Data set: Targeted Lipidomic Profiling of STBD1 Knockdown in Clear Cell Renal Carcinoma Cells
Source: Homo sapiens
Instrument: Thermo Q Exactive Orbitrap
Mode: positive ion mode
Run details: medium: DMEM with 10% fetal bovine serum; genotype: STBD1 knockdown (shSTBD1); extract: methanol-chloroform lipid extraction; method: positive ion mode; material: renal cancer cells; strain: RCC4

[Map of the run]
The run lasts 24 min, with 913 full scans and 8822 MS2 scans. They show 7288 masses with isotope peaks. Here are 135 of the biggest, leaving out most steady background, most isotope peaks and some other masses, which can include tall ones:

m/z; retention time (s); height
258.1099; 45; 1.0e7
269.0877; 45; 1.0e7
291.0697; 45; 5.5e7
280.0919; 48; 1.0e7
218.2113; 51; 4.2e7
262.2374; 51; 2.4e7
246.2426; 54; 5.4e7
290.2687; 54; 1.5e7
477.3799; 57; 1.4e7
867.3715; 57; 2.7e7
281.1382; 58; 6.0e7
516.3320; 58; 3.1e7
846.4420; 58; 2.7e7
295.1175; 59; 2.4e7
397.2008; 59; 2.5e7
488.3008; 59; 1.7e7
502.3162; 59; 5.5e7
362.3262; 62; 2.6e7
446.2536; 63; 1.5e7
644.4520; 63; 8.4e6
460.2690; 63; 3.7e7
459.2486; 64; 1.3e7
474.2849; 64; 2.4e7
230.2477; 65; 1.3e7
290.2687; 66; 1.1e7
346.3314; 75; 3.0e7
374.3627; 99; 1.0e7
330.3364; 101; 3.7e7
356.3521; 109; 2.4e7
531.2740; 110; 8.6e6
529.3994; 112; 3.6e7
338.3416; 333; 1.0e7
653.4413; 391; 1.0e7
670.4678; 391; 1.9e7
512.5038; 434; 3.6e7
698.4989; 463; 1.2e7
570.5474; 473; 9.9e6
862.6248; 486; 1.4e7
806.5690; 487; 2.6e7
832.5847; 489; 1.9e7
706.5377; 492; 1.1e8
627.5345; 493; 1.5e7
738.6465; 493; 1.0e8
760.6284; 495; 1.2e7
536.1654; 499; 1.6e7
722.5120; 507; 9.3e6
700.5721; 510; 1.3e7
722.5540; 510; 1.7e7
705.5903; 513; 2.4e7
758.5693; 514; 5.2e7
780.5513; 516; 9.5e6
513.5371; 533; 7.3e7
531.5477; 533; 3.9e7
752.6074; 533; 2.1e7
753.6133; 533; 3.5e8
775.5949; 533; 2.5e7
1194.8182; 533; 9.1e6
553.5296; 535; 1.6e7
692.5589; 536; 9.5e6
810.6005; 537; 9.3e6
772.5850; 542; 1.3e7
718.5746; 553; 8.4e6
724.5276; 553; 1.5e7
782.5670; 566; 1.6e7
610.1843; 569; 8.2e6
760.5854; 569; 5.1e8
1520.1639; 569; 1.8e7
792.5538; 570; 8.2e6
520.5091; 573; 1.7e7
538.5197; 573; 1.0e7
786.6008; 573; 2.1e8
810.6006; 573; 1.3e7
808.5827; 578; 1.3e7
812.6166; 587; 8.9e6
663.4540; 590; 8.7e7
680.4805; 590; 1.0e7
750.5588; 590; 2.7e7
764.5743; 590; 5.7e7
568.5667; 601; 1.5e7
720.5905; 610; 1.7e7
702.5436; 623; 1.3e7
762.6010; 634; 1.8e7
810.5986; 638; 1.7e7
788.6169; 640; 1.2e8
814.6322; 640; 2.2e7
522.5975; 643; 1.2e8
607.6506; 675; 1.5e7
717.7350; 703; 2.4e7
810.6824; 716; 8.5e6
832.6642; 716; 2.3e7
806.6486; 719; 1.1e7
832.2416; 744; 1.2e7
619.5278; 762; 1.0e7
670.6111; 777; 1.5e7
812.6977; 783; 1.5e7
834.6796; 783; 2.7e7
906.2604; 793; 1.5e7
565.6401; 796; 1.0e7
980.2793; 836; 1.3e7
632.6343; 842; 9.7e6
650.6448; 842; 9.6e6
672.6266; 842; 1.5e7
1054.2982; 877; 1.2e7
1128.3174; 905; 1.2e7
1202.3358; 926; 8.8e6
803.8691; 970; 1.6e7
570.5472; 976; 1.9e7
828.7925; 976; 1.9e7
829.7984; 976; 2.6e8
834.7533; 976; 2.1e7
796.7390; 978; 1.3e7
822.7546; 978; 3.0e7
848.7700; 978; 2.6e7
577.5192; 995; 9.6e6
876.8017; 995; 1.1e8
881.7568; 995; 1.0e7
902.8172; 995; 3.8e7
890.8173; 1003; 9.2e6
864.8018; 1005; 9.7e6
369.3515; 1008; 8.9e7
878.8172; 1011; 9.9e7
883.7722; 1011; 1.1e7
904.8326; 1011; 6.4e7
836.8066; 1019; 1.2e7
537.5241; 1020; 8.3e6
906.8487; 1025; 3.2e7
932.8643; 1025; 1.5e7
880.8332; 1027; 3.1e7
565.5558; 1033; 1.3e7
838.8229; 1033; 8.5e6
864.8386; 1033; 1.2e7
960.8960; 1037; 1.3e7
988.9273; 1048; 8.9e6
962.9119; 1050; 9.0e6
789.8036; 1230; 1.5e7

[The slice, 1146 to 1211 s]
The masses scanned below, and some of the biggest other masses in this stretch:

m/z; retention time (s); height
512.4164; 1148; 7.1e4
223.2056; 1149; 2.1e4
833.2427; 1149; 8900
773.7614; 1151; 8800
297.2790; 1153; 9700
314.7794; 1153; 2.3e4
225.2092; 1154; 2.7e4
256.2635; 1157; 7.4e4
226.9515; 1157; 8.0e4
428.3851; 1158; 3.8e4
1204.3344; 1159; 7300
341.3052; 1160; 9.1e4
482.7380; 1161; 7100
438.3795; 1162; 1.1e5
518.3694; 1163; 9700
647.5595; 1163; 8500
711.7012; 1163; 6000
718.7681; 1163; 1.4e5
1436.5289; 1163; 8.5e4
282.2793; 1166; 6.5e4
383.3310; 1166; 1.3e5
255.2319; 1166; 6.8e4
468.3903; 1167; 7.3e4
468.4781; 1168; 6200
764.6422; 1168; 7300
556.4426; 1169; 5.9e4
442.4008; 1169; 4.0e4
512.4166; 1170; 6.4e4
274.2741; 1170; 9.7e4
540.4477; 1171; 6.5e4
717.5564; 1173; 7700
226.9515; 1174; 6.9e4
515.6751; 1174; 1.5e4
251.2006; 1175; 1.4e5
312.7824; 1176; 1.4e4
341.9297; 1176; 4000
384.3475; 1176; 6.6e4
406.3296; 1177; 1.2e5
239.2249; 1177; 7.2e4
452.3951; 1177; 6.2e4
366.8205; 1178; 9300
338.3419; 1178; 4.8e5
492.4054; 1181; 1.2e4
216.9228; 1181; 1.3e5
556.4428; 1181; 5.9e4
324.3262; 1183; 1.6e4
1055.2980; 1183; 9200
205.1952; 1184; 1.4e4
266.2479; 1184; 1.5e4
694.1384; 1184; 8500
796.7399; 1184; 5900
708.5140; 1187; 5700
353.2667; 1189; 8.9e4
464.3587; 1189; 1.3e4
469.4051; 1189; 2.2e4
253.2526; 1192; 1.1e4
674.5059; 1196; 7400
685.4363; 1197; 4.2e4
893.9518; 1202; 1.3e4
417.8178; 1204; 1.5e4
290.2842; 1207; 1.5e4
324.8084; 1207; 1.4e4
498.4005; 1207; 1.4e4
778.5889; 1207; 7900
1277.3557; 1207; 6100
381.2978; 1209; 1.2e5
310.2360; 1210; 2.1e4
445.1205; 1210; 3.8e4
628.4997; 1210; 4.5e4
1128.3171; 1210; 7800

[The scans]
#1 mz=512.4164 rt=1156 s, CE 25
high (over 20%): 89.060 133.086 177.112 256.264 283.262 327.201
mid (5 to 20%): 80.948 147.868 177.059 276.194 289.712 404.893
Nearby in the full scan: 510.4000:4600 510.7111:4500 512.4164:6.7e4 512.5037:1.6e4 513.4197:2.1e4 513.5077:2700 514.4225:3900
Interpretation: Composition C26H58NO8+; not identified further.
Peaks: m/z 256.264 C16H34NO+ | m/z 177.112 C8H17O4+ | m/z 133.086 C6H13O3+ | m/z 89.060 C4H9O2+

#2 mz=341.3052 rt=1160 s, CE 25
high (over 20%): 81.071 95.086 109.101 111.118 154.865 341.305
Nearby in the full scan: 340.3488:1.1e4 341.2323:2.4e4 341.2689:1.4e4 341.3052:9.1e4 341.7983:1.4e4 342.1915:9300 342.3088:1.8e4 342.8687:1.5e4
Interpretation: Composition C21H41O3+; not identified further.
Peaks: m/z 341.305 C21H41O3+ (precursor) | m/z 111.118 C8H15+ | m/z 109.101 C8H13+ | m/z 95.086 C7H11+ | m/z 81.071 C6H9+
Candidates for C21H40O3 [M+H]+, with the chance of each: Glycidyl stearate, CCCCCCCCCCCCCCCCCC(=O)OCC1CO1, p=0.12 | not listed, p=0.88

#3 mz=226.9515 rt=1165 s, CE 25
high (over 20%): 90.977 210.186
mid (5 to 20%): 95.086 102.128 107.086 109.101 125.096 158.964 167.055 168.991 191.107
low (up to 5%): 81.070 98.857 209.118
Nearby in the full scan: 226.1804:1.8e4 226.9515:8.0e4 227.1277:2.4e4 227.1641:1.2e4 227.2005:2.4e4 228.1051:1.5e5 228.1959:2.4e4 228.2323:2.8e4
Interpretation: Reads as salt cluster ion. The spectrum may be mixed.

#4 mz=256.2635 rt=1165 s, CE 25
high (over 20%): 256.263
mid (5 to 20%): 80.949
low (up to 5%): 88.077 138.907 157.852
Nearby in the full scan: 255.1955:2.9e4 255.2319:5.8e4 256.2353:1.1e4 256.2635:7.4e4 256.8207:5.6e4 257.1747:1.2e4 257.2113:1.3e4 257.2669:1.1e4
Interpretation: Composition C16H34NO+; not identified further.

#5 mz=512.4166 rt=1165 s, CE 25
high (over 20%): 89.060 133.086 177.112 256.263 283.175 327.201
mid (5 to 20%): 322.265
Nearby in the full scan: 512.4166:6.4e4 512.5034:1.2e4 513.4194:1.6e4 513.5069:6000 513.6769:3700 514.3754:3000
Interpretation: [M+NH4]+ of C26H54O8; a weak lead is Dodecylheptaglycol, CCCCCCCCCCCCOCCOCCOCCOCCOCCOCCOCCO or something close to it. Class: Organooxygen compounds. A better scan would help confirm this.
Peaks: m/z 177.112 C8H17O4+ | m/z 133.086 C6H13O3+ | m/z 89.060 C4H9O2+

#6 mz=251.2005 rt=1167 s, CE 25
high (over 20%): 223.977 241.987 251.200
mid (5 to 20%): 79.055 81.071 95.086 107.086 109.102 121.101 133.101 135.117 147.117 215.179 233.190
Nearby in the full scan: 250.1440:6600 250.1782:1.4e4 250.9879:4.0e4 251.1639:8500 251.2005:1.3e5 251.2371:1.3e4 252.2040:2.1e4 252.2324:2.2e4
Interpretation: Composition C16H27O2+; not identified further.

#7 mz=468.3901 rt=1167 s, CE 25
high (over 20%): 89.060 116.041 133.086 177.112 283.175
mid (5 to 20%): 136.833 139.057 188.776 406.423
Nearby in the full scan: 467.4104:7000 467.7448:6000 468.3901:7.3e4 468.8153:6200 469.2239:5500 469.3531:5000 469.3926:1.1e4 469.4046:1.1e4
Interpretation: Best ion formula, uncertain: C24H54NO7+. A better scan would help confirm this.
Candidates for C24H50O7 [M+NH4]+, with the chance of each: Hexaethylene glycol monododecyl ether, CCCCCCCCCCCCOCCOCCOCCOCCOCCOCCO, p=0.25 | not listed, p=0.75

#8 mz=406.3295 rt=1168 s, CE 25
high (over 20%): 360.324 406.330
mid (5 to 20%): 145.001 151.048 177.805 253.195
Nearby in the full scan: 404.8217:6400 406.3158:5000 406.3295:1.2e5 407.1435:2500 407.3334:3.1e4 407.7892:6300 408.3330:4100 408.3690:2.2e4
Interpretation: Best ion formula, uncertain: C23H45NNaO3+. A better scan would help confirm this.

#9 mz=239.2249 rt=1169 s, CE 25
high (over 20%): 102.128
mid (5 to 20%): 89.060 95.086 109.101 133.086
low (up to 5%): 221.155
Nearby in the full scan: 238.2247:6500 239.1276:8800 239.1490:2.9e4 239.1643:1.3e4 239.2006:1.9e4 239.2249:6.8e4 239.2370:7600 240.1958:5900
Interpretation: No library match. No confident formula. Low-mass fragments fit 102.128 C6H16N+. The spectrum may be mixed.

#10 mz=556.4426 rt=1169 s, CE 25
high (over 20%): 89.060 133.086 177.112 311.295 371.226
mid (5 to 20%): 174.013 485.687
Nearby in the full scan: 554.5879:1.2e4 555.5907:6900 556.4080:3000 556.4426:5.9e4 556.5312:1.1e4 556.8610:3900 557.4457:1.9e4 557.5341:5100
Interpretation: [M+NH4]+ of C28H58O9; a weak lead is Octaethylene glycol monododecyl ether, CCCCCCCCCCCCOCCOCCOCCOCCOCCOCCOCCOCCO or something close to it. A better scan would help confirm this.
Peaks: m/z 133.086 C6H13O3+ | m/z 89.060 C4H9O2+

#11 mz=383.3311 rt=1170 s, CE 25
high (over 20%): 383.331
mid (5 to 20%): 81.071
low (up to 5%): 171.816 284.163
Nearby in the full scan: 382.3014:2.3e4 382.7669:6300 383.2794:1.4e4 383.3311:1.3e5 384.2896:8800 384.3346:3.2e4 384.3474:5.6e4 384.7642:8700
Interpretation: Best ion formula, uncertain: C27H43O+.
Peaks: m/z 383.331 C27H43O+ (precursor) | m/z 81.071 C6H9+
Candidates for C27H42O [M+H]+, with the chance of each: 3,5-cholestadien-7-one, CC(C)CCCC(C)C1CCC2C3C(=O)C=C4C=CCCC4(C)C3CCC12C, p=0.35 | not listed, p=0.65

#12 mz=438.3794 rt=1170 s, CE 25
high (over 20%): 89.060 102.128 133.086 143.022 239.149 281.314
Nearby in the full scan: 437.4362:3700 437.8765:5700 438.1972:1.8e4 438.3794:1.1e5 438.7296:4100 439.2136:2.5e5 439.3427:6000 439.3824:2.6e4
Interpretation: Best ion formula, uncertain: C23H52NO6+.

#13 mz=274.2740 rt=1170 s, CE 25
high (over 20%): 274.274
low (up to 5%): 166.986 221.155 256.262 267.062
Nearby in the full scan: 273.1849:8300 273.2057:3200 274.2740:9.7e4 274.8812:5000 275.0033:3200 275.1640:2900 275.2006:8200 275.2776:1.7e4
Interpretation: Best ion formula, uncertain: C16H36NO2+.

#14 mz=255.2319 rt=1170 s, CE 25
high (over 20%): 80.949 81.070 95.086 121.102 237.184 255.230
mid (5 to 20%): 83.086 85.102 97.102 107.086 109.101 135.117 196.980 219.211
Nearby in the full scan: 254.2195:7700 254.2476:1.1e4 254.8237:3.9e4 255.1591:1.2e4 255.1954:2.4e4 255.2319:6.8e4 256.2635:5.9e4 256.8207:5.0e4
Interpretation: Composition C16H31O2+; not identified further. The spectrum may be mixed.
Peaks: m/z 255.230 C16H31O2+ (precursor) | m/z 219.211 C16H27+ loss of 2 H2O | m/z 135.117 C10H15+ | m/z 121.102 C9H13+ | m/z 109.101 C8H13+ loss of C8H18O2 | m/z 107.086 C8H11+ | m/z 97.102 C7H13+ loss of C9H18O2 | m/z 95.086 C7H11+ loss of C9H20O2 | m/z 85.102 C6H13+ loss of C10H18O2 | m/z 83.086 C6H11+ loss of C10H20O2 | m/z 81.070 C6H9+ loss of C10H22O2
Candidates for C16H30O2 [M+H]+, with the chance of each: 11Z-Tetradecenyl acetate, CCC=CCCCCCCCCCCOC(C)=O, p=0.08 | 16-Hexadecanolide, O=C1CCCCCCCCCCCCCCCO1, p=0.06 | not listed, p=0.86

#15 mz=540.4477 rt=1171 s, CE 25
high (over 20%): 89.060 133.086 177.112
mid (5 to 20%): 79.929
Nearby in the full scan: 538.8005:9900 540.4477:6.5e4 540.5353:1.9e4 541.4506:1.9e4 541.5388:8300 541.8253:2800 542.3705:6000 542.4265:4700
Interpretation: [M+NH4]+ of C28H58O8; a weak lead is CCCCCCCCCCCCCCOCCOCCOCCOCCOCCOCCOCCO or something close to it.
Candidates for C28H58O8 [M+NH4]+, with the chance of each: CCCCCCCCCCCCCCOCCOCCOCCOCCOCCOCCOCCO, p=0.35 | not listed, p=0.65

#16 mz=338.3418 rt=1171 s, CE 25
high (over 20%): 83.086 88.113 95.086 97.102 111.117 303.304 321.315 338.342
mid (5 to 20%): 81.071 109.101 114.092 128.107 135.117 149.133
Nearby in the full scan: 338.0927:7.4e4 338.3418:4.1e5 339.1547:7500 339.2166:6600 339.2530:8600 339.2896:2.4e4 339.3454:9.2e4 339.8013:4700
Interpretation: Likely formula C22H43NO ([M+H]+, ion C22H44NO+). Class: Fatty Acyls.
Peaks: m/z 338.342 C22H44NO+ (precursor) | m/z 149.133 C11H17+ | m/z 135.117 C10H15+ | m/z 128.107 C7H14NO+ | m/z 114.092 C6H12NO+ | m/z 111.117 C8H15+ | m/z 109.101 C8H13+ | m/z 97.102 C7H13+ | m/z 95.086 C7H11+ | m/z 88.113 C5H14N+ | m/z 83.086 C6H11+ | m/z 81.071 C6H9+

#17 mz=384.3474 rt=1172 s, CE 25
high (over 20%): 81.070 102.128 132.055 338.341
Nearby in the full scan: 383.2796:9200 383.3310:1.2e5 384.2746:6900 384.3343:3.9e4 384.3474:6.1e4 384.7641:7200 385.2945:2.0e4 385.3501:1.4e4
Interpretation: Composition C23H46NO3+; not identified further.
Peaks: m/z 102.128 C6H16N+ | m/z 81.070 C6H9+

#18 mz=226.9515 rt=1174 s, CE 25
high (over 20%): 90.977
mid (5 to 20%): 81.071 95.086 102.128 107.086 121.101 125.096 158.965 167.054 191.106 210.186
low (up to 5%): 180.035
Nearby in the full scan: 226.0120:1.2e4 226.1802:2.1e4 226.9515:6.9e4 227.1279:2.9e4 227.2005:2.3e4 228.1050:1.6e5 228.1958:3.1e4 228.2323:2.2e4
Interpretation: Reads as salt cluster ion. The spectrum may be mixed.

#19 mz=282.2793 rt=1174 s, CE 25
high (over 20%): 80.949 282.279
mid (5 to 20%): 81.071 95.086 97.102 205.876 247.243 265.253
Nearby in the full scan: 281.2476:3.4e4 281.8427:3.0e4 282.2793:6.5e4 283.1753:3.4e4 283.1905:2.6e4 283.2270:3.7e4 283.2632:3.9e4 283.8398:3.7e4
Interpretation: Composition C18H36NO+; not identified further. May be an in-source fragment.

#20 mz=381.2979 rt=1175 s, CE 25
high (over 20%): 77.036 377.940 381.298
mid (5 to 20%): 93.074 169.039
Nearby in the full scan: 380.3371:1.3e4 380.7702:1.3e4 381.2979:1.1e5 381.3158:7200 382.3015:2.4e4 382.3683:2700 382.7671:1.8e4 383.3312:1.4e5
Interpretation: Best ion formula, uncertain: C21H42NaO4+.

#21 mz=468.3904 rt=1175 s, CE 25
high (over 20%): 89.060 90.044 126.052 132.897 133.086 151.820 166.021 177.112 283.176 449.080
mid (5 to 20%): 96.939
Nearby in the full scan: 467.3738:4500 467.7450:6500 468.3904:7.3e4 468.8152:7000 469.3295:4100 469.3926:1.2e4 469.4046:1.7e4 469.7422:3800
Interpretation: Best ion formula, uncertain: C24H54NO7+. A better scan would help confirm this.
Peaks: m/z 283.176 C12H27O7+ loss of C12H27N
Candidates for C24H50O7 [M+NH4]+, with the chance of each: Hexaethylene glycol monododecyl ether, CCCCCCCCCCCCOCCOCCOCCOCCOCCOCCO, p=0.26 | not listed, p=0.74

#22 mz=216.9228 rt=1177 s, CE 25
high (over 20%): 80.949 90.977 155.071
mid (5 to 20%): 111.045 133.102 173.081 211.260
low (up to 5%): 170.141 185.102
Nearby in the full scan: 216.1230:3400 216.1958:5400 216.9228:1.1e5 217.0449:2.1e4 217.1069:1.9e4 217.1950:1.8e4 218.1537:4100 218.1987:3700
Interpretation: Probably not a sample metabolite as such: salt cluster ion, C2H2O4ClNa4+.

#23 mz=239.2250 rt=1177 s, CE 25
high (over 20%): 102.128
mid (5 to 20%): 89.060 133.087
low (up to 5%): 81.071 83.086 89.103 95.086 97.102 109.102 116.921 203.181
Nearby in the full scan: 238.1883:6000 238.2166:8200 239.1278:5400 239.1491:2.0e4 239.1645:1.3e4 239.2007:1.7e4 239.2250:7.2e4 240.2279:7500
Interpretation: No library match. No confident formula. Low-mass fragments fit 102.128 C6H16N+.

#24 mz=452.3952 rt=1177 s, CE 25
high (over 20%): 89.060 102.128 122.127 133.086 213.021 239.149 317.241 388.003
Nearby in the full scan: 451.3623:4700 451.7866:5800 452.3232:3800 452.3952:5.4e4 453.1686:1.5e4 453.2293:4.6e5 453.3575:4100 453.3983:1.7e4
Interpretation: Best ion formula, uncertain: C24H54NO6+.
Peaks: m/z 239.149 C10H23O6+

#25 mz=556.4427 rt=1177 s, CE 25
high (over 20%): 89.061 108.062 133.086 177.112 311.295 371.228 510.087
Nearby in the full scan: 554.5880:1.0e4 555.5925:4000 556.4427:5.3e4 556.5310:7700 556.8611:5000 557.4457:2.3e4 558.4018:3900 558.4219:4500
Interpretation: [M+NH4]+ of C28H58O9; probably Octaethylene glycol monododecyl ether, CCCCCCCCCCCCOCCOCCOCCOCCOCCOCCOCCOCCO or a near isomer.
Peaks: m/z 177.112 C8H17O4+ | m/z 133.086 C6H13O3+ | m/z 89.061 C4H9O2+

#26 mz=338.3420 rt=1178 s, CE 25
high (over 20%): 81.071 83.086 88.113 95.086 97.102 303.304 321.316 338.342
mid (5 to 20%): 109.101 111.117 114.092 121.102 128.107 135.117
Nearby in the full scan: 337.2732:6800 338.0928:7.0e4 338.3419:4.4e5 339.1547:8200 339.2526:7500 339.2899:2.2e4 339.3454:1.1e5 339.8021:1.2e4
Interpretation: Likely formula C22H43NO ([M+H]+, ion C22H44NO+). Class: Fatty Acyls.
Peaks: m/z 338.342 C22H44NO+ (precursor) | m/z 321.316 C22H41O+ loss of NH3 | m/z 135.117 C10H15+ | m/z 128.107 C7H14NO+ | m/z 121.102 C9H13+ | m/z 114.092 C6H12NO+ | m/z 111.117 C8H15+ | m/z 109.101 C8H13+ | m/z 97.102 C7H13+ | m/z 95.086 C7H11+ | m/z 88.113 C5H14N+ | m/z 83.086 C6H11+ | m/z 81.071 C6H9+

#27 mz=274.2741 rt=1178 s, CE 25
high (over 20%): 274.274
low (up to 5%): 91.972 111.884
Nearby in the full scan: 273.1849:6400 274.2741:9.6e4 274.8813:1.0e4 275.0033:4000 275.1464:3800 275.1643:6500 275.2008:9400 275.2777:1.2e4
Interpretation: Best ion formula, uncertain: C16H36NO2+. A better scan would help confirm this.

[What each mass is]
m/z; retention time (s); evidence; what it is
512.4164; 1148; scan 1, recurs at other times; C26H58NO8+ (perhaps background, or a peak's tail)
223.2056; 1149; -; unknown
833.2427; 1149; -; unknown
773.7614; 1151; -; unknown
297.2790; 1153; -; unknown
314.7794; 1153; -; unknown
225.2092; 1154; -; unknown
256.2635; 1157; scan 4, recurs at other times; probably C16H34NO+ (perhaps background, or a peak's tail)
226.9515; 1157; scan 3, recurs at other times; probably a salt cluster ion (perhaps background, or a peak's tail)
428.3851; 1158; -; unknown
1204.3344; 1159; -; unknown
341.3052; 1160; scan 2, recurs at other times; C21H41O3+ (perhaps background, or a peak's tail)
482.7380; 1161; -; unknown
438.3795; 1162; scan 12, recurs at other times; tentatively C23H52NO6+ (perhaps background, or a peak's tail)
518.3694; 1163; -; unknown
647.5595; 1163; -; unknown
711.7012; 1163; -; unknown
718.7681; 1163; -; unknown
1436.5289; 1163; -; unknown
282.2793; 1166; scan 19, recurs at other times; probably C18H36NO+ (perhaps background, or a peak's tail)
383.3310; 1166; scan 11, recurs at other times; tentatively C27H43O+ (perhaps background, or a peak's tail)
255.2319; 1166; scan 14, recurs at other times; C16H31O2+ (the spectrum may be mixed) (perhaps background, or a peak's tail)
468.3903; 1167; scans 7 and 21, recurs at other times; tentatively C24H54NO7+ (perhaps background, or a peak's tail)
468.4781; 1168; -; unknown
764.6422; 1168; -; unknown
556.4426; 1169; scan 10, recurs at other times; tentatively Octaethylene glycol monododecyl ether or an isomer, C28H58O9 [M+NH4]+, usually a lab contaminant (perhaps background, or a peak's tail)
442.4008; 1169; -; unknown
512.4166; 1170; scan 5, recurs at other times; tentatively Dodecylheptaglycol or an isomer, C26H54O8 [M+NH4]+, usually a lab contaminant (perhaps background, or a peak's tail)
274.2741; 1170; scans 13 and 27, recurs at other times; tentatively C16H36NO2+ (perhaps background, or a peak's tail)
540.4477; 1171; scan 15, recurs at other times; tentatively CCCCCCCCCCCCCCOCCOCCOCCOCCOCCOCCOCCO or an isomer, C28H58O8 [M+NH4]+, usually a lab contaminant (perhaps background, or a peak's tail)
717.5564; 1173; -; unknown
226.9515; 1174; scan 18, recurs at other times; probably a salt cluster ion (perhaps background, or a peak's tail)
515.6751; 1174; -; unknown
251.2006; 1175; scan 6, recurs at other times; probably C16H27O2+ (perhaps background, or a peak's tail)
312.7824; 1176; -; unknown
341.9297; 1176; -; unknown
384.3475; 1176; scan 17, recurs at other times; C23H46NO3+ (perhaps background, or a peak's tail)
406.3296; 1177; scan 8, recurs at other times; tentatively C23H45NNaO3+ (perhaps background, or a peak's tail)
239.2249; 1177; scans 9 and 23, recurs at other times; unknown (perhaps background, or a peak's tail)
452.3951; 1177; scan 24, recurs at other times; tentatively C24H54NO6+ (perhaps background, or a peak's tail)
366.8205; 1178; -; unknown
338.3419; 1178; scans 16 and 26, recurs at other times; probably C22H43NO [M+H]+ (perhaps background, or a peak's tail)
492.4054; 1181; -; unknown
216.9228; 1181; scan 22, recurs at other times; probably a salt cluster ion (perhaps background, or a peak's tail)
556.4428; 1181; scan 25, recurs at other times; likely Octaethylene glycol monododecyl ether or an isomer, C28H58O9 [M+NH4]+, usually a lab contaminant (perhaps background, or a peak's tail)
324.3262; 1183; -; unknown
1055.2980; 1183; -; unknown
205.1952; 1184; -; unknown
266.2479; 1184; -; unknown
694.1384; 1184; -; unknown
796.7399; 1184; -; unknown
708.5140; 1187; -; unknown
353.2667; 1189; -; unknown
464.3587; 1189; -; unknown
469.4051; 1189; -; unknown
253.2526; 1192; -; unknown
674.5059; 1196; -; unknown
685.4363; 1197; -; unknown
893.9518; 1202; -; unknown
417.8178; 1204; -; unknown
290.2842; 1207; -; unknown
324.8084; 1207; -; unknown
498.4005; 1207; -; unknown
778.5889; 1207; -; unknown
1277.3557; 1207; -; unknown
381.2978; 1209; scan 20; tentatively C21H42NaO4+
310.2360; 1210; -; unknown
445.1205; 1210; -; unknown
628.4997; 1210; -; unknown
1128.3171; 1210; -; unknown